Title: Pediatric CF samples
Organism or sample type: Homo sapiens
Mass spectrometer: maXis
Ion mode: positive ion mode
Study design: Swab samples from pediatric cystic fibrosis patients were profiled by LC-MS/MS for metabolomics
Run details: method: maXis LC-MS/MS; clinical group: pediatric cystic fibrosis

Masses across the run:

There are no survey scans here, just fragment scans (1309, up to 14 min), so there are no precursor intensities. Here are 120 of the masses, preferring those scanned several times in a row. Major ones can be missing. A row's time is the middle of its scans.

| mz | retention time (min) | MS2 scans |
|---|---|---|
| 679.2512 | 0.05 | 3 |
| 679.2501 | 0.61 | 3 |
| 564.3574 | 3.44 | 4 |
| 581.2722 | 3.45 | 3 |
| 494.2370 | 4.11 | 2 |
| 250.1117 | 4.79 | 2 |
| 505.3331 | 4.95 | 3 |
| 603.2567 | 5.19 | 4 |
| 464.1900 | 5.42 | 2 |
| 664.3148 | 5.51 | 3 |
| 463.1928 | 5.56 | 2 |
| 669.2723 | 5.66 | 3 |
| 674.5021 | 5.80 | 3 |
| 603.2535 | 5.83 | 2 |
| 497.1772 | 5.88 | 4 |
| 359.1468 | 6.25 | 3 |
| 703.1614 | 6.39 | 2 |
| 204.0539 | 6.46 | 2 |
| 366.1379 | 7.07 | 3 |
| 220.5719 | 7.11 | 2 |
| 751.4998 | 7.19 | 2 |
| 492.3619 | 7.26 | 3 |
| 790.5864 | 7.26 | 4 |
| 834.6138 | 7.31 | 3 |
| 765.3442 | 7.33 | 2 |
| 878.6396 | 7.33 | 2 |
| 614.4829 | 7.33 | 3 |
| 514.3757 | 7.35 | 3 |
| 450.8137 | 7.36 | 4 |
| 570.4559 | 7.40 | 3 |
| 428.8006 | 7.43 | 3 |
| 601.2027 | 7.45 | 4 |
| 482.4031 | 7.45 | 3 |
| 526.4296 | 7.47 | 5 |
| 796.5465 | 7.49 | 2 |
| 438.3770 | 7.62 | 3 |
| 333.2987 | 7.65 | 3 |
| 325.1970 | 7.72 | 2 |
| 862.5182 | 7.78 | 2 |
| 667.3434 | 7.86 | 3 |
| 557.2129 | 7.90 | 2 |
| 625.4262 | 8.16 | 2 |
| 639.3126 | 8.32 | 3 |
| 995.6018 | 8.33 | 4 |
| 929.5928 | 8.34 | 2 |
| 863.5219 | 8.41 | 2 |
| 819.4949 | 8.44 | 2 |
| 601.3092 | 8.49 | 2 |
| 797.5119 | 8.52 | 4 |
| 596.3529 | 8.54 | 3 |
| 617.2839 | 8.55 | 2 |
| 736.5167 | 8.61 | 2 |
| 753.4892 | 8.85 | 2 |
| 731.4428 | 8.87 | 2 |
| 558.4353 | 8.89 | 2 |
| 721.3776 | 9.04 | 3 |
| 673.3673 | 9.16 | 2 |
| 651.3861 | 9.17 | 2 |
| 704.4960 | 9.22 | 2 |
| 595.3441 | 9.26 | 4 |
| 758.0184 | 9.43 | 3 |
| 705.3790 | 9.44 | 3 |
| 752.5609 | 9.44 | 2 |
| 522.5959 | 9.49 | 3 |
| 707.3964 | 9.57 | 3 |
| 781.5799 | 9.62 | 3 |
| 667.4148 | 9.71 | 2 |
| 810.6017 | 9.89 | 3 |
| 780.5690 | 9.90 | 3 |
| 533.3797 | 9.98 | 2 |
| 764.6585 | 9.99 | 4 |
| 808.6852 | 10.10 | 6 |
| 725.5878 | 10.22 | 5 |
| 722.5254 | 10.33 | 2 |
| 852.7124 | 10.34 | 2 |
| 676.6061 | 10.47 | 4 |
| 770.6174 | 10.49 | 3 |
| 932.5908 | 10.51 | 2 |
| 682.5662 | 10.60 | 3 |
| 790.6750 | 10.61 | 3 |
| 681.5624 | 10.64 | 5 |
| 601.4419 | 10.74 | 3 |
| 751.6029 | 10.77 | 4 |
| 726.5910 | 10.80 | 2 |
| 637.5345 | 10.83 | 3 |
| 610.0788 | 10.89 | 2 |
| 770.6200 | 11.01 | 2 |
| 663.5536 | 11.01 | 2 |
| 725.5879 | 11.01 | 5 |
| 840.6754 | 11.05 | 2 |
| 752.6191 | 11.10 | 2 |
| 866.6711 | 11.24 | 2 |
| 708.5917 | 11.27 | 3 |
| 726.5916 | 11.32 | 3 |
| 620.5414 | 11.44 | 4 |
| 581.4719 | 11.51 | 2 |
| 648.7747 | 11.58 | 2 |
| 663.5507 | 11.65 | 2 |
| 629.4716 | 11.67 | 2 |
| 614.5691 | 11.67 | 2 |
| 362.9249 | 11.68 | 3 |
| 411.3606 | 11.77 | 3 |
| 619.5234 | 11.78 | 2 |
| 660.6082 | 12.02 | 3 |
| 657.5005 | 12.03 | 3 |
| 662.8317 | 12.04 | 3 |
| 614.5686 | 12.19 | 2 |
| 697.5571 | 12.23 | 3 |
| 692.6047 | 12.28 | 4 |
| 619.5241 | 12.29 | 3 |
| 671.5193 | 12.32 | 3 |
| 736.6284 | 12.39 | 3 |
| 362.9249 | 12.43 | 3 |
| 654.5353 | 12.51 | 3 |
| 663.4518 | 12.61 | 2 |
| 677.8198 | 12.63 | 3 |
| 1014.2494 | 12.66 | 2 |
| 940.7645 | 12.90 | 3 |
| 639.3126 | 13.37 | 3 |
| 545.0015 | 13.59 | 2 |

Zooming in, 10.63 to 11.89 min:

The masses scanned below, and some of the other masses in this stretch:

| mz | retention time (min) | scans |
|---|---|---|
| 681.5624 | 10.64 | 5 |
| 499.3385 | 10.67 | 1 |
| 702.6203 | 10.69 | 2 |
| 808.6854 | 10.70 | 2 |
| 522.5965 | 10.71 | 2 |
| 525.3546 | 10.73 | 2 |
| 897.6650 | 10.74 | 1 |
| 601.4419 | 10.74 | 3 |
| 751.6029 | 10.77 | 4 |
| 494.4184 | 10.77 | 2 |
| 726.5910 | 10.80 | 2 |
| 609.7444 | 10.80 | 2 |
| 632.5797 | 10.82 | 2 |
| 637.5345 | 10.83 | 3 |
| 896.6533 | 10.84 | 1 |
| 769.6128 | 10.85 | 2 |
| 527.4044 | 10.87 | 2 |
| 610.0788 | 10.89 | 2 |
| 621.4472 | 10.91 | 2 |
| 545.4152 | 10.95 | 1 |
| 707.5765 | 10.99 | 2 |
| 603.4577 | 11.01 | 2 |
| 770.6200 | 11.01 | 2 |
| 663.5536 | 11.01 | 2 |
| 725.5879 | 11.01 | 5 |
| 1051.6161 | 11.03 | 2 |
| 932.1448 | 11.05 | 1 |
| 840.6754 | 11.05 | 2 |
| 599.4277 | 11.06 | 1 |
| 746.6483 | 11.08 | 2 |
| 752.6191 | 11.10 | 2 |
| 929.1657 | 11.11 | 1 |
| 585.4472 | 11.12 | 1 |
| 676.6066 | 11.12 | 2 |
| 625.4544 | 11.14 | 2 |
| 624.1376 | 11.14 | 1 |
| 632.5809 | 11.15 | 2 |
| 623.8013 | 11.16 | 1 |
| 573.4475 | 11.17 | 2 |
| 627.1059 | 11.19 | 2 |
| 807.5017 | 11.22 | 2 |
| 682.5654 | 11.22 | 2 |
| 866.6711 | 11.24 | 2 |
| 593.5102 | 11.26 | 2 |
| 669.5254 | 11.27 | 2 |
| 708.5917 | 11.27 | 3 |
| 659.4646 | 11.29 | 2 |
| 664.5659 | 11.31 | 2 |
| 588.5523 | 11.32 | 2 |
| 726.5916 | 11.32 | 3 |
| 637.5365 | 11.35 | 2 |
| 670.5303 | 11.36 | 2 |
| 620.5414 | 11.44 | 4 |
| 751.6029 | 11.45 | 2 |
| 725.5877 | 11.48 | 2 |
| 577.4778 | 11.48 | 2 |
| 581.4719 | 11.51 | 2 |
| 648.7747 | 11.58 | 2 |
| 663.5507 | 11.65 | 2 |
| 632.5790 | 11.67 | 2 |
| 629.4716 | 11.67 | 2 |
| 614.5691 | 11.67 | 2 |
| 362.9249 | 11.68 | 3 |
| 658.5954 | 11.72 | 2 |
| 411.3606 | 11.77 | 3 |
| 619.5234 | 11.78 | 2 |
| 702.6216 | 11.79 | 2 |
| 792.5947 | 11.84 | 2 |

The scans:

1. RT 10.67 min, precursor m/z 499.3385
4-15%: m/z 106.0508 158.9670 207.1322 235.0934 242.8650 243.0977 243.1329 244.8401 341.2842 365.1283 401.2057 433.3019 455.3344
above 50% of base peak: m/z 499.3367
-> Best ion formula, uncertain: C29H48NaO5+. This ion alone may not settle the call.

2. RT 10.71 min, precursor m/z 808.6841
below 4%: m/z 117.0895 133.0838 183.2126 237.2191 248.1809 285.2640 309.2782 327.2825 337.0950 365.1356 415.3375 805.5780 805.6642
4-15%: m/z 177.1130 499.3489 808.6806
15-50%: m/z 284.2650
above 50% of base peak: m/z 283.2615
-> [M+NH4]+ of C45H90O10; a weak lead is CCCCCCCCCCCCCCCC(=O)OCCOCCOCCOCCOCCOCCOCCOCCOCCCCCCCCCCCCC or something close to it. A better scan would help confirm this. Estimated probability 0.70.
Peak assignments:
  283.2615 C18H35O2+
  808.6806 C45H94NO10+ (precursor)

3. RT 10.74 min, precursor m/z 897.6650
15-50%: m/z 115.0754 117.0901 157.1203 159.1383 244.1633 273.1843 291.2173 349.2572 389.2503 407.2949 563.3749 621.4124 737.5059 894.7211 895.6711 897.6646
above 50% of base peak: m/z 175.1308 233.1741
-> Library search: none. No confident formula. Low-mass fragments fit 159.1383 C9H19O2+, 115.0754 C6H11O2+.

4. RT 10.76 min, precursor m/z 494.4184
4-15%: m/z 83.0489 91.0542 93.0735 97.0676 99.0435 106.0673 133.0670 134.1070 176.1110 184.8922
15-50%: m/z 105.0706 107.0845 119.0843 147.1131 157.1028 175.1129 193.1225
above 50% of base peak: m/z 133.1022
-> Best ion formula, uncertain: C30H56NO4+. A better scan would help confirm this.

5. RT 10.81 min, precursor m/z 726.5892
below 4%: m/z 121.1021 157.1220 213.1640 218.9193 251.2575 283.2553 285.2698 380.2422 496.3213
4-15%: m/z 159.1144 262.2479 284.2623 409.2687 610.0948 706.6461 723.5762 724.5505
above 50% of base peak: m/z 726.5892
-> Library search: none. No confident formula. Low-mass fragments fit 157.1220 C9H17O2+.

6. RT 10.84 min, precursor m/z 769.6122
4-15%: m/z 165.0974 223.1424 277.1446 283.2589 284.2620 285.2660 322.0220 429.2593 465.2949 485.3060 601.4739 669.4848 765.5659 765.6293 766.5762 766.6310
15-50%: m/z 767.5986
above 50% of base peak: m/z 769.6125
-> Best ion formula, uncertain: C43H86NaO9+. This ion alone may not settle the call.

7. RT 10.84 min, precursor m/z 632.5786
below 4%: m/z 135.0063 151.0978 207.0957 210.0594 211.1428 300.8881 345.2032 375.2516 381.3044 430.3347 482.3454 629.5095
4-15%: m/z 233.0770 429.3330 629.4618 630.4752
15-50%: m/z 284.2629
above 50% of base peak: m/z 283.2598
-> Composition C37H78NO6+; not identified further. A better scan would help confirm this. Much of the strong signal is not assigned to this ion.

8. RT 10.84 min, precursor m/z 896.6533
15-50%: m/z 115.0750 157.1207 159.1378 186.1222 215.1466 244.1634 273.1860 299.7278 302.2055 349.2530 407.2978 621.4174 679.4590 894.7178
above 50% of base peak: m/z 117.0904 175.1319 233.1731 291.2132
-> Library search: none. No confident formula. Low-mass fragments fit 159.1378 C9H19O2+, 115.0750 C6H11O2+.

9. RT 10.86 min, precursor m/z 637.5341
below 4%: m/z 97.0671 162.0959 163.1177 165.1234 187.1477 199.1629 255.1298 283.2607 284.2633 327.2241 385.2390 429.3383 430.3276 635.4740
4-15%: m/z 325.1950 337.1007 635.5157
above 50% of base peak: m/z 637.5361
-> Best ion formula, uncertain: C37H74NaO6+. This ion alone may not settle the call.

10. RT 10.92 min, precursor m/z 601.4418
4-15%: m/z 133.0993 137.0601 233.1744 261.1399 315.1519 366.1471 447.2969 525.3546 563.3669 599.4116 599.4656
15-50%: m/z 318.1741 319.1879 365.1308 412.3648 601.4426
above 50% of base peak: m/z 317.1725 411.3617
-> Best ion formula, uncertain: C37H61O6+. A better scan would help confirm this. Estimated probability 0.69.
Peak assignments:
  137.0601 C8H9O2+
  233.1744 C12H25O4+
  317.1725 C19H25O4+
  319.1879 C19H27O4+
  411.3617 C29H47O+
  601.4426 C37H61O6+ (precursor)

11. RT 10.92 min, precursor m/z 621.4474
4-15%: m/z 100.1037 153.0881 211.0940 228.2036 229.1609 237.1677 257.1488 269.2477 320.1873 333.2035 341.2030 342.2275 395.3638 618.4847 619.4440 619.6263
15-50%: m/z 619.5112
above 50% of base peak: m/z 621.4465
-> Best ion formula, uncertain: C38H62NaO5+. This ion alone may not settle the call.

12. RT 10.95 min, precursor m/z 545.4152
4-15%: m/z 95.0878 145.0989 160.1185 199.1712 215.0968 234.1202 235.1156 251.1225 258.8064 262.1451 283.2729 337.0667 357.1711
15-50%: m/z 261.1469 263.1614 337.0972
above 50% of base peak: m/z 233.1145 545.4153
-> Likely formula C32H58O5 ([M+Na]+, ion C32H58NaO5+). A better scan would help confirm this. Estimated probability 0.79.
Peak assignments:
  233.1145 C12H18NaO3+
  261.1469 C16H21O3+
  263.1614 C14H24NaO3+
  545.4153 C32H58NaO5+ (precursor)

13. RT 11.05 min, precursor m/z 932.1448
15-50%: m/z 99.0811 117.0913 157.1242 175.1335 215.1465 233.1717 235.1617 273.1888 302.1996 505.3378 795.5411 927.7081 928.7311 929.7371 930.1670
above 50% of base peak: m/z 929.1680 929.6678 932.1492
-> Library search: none. No confident formula. Low-mass fragments fit 117.0913 C6H13O2+.

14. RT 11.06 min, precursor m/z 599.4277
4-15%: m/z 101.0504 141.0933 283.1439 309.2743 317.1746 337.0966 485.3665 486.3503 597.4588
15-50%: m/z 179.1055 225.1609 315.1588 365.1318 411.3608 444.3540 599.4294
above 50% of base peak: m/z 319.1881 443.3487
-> Best ion formula, uncertain: C37H59O6+. A better scan would help confirm this. Estimated probability 0.73.
Structure candidates for C37H58O6 [M+H]+, most likely first:
  Hericenone G, CCCCCCCCCCCCCCCCCC(=O)OCc1cc(OC)c2c(c1C=O)OC(C)(CC(=O)C=C(C)C)CC2, p=24%
  Hericenone D, CCCCCCCCCCCCCCCCCC(=O)OCc1cc(OC)c(CC=C(C)CC(=O)C=C(C)C)c(O)c1C=O, p=20%
  none of these, p=56%
Peak assignments:
  179.1055 C11H15O2+
  315.1588 C19H23O4+
  317.1746 C19H25O4+
  319.1881 C19H27O4+
  411.3608 C29H47O+
  443.3487 C29H47O3+
  486.3503 C34H46O2+•
  599.4294 C37H59O6+ (precursor)

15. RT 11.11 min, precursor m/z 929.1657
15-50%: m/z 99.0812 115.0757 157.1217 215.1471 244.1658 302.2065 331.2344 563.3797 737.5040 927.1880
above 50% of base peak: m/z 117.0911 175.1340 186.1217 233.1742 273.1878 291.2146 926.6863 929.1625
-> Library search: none. No confident formula. Low-mass fragments fit 117.0911 C6H13O2+, 115.0757 C6H11O2+.

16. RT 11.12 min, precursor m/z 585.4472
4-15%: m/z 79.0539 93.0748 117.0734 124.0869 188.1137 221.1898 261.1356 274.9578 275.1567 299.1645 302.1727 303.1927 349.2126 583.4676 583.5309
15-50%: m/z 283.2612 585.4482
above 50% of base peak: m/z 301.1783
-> Best ion formula, uncertain: C37H61O5+. A better scan would help confirm this. Estimated probability 0.81.
Peak assignments:
  79.0539 C6H7+
  221.1898 C15H25O+
  283.2612 C18H35O2+
  299.1645 C19H23O3+
  301.1783 C19H25O3+
  585.4482 C37H61O5+ (precursor)

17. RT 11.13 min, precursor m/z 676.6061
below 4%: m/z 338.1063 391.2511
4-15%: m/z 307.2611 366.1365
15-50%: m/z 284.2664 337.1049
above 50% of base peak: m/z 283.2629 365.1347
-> [M+NH4]+ of C39H78O7; probably CCCCCCCCCCCCCCCC(=O)OCCOCCOCCOCCOCCOCCCCCCCCCCCCC or a near isomer. Estimated probability 0.73.
Peak assignments:
  283.2629 C18H35O2+
  307.2611 C20H35O2+

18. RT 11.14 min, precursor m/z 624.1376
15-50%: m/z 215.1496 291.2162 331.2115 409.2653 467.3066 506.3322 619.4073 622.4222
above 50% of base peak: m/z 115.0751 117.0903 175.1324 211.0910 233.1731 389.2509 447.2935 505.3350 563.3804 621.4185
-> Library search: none. No confident formula. Low-mass fragments fit 115.0751 C6H11O2+.

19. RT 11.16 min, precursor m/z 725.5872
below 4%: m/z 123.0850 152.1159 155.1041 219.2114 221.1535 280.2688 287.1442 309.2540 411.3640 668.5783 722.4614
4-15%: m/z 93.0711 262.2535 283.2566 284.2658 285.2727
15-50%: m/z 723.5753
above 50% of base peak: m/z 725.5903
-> Best ion formula, uncertain: C41H82NaO8+. This ion alone may not settle the call.

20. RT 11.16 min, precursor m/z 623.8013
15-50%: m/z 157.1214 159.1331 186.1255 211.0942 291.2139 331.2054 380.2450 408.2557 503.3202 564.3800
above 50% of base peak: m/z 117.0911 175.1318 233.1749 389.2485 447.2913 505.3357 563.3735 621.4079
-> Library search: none. No confident formula. Low-mass fragments fit 117.0911 C6H13O2+.

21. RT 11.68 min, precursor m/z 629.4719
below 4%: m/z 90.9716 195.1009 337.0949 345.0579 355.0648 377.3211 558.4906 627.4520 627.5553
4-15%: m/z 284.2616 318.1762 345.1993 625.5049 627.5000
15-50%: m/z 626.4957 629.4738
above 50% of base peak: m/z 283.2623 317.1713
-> Best ion formula, uncertain: C39H65O6+. A better scan would help confirm this. Estimated probability 0.72.
Peak assignments:
  283.2623 C18H35O2+
  629.4738 C39H65O6+ (precursor)

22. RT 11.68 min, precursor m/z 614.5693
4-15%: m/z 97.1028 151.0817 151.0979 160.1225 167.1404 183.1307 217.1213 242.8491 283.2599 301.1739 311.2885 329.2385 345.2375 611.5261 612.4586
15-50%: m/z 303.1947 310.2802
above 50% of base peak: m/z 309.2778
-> Best ion formula, uncertain: C37H76NO5+. Estimated probability 0.59.
Peak assignments:
  309.2778 C20H37O2+

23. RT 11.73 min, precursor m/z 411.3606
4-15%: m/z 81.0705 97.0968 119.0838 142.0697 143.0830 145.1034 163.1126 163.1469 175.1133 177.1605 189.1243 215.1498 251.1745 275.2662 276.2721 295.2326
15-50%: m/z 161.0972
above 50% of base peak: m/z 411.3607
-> Best ion formula, uncertain: C29H47O+.

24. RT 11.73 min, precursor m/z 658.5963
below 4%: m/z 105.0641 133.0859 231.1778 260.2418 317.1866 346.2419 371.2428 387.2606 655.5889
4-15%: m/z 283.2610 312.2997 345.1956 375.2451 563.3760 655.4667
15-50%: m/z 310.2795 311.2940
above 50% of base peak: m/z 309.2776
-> Best ion formula, uncertain: C39H80NO6+. Estimated probability 0.59.
Structure candidates for C39H76O6 [M+NH4]+, most likely first:
  CCCCCCCCC=CCCCCCCCC(=O)OCCOCCOCCOCCOCCCCCCCCCCCCC (in silico), p=15%
  none of these, p=85%
Peak assignments:
  283.2610 C18H35O2+
  309.2776 C20H37O2+
  311.2940 C20H39O2+

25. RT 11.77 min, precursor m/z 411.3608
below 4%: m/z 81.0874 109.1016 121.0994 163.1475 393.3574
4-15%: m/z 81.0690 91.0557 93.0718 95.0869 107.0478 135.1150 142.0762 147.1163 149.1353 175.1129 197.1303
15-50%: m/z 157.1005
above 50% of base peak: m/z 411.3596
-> Composition C29H47O+; not identified further.

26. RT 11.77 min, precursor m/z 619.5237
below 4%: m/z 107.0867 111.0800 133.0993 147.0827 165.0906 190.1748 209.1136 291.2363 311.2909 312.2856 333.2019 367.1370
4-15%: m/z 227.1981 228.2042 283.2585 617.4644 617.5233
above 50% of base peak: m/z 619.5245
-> Best ion formula, uncertain: C39H71O5+. A better scan would help confirm this.

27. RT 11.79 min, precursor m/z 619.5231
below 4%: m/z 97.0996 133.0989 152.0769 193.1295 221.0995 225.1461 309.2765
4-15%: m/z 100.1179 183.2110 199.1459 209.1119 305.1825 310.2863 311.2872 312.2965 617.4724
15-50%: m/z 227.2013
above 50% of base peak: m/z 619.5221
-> Best ion formula, uncertain: C37H72NaO5+. This ion alone may not settle the call.

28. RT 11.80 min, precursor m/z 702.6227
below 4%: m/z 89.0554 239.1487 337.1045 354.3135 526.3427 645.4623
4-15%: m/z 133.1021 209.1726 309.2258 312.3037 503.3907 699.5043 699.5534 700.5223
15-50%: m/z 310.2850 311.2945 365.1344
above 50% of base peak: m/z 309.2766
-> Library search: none. Formula candidates: C41H84NO7+, score 0.77. Under C41H84NO7+: peaks explained: 503.3907 C28H55O7+, 311.2945 C20H39O2+, 309.2766 C20H37O2+, 309.2258 C15H33O6+.

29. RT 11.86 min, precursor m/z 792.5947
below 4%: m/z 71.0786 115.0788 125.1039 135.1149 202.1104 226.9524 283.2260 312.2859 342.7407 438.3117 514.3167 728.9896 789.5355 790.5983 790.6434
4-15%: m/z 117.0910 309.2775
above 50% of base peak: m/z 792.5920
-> Composition C44H83NNaO9+; not identified further. This ion alone may not settle the call.

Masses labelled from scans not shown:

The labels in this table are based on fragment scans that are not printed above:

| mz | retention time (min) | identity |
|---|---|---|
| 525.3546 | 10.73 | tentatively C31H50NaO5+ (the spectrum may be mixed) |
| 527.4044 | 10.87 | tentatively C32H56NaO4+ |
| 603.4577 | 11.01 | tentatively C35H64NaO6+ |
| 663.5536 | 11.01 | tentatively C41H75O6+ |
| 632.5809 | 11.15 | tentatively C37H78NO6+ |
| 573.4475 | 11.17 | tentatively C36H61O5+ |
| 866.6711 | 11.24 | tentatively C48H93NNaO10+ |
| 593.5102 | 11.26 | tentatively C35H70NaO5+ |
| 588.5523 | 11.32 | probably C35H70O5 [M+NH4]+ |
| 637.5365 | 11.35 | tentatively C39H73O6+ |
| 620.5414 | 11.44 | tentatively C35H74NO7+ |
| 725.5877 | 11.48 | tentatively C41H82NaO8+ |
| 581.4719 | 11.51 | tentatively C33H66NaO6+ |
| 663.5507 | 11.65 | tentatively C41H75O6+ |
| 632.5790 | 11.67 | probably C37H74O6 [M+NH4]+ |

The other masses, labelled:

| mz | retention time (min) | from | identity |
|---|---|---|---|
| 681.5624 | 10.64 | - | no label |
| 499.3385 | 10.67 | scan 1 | tentatively C29H48NaO5+ |
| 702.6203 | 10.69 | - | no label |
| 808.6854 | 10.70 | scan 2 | tentatively CCCCCCCCCCCCCCCC(=O)OCCOCCOCCOCCOCCOCCOCCOCCOCCCCCCCCCCCCC or an isomer, C45H90O10 [M+NH4]+, usually a lab contaminant |
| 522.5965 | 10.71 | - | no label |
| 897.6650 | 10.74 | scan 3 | no label |
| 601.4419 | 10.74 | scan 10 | tentatively C37H61O6+ |
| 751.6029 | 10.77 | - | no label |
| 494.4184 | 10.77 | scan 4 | tentatively C30H56NO4+ |
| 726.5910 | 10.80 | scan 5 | no label |
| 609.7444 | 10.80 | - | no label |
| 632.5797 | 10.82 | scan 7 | probably C37H78NO6+ (the spectrum may be mixed) |
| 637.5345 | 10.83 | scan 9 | tentatively C37H74NaO6+ |
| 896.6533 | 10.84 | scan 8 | no label |
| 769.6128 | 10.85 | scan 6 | tentatively C43H86NaO9+ |
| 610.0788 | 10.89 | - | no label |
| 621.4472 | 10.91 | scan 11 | tentatively C38H62NaO5+ |
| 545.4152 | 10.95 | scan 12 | probably C32H58O5 [M+Na]+ |
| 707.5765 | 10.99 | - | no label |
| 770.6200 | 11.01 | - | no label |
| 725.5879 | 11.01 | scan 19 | tentatively C41H82NaO8+ |
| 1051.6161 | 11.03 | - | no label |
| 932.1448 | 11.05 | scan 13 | no label |
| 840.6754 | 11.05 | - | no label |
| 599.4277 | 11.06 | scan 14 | tentatively C37H59O6+ |
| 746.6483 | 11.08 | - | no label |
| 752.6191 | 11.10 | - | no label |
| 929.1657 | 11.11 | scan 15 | no label |
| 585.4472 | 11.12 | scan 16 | tentatively C37H61O5+ |
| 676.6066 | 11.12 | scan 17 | likely CCCCCCCCCCCCCCCC(=O)OCCOCCOCCOCCOCCOCCCCCCCCCCCCC or an isomer, C39H78O7 [M+NH4]+, usually a lab contaminant |
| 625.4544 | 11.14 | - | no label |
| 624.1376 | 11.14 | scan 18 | no label |
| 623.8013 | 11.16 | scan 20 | no label |
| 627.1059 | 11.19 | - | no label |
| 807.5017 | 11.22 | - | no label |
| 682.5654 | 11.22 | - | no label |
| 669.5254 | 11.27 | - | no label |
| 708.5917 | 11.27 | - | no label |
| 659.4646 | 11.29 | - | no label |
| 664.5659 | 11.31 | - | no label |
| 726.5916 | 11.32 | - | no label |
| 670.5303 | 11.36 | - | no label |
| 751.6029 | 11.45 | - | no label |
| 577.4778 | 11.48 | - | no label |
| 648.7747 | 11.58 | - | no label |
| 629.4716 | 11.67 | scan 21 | tentatively C39H65O6+ |
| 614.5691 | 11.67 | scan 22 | tentatively C37H76NO5+ |
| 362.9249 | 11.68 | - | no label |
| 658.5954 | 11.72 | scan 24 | tentatively C39H80NO6+ |
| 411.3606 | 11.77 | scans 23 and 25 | tentatively C29H47O+ |
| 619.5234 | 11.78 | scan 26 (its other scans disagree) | tentatively C39H71O5+ |
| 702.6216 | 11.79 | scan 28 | no label |
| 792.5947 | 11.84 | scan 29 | probably C44H83NNaO9+ |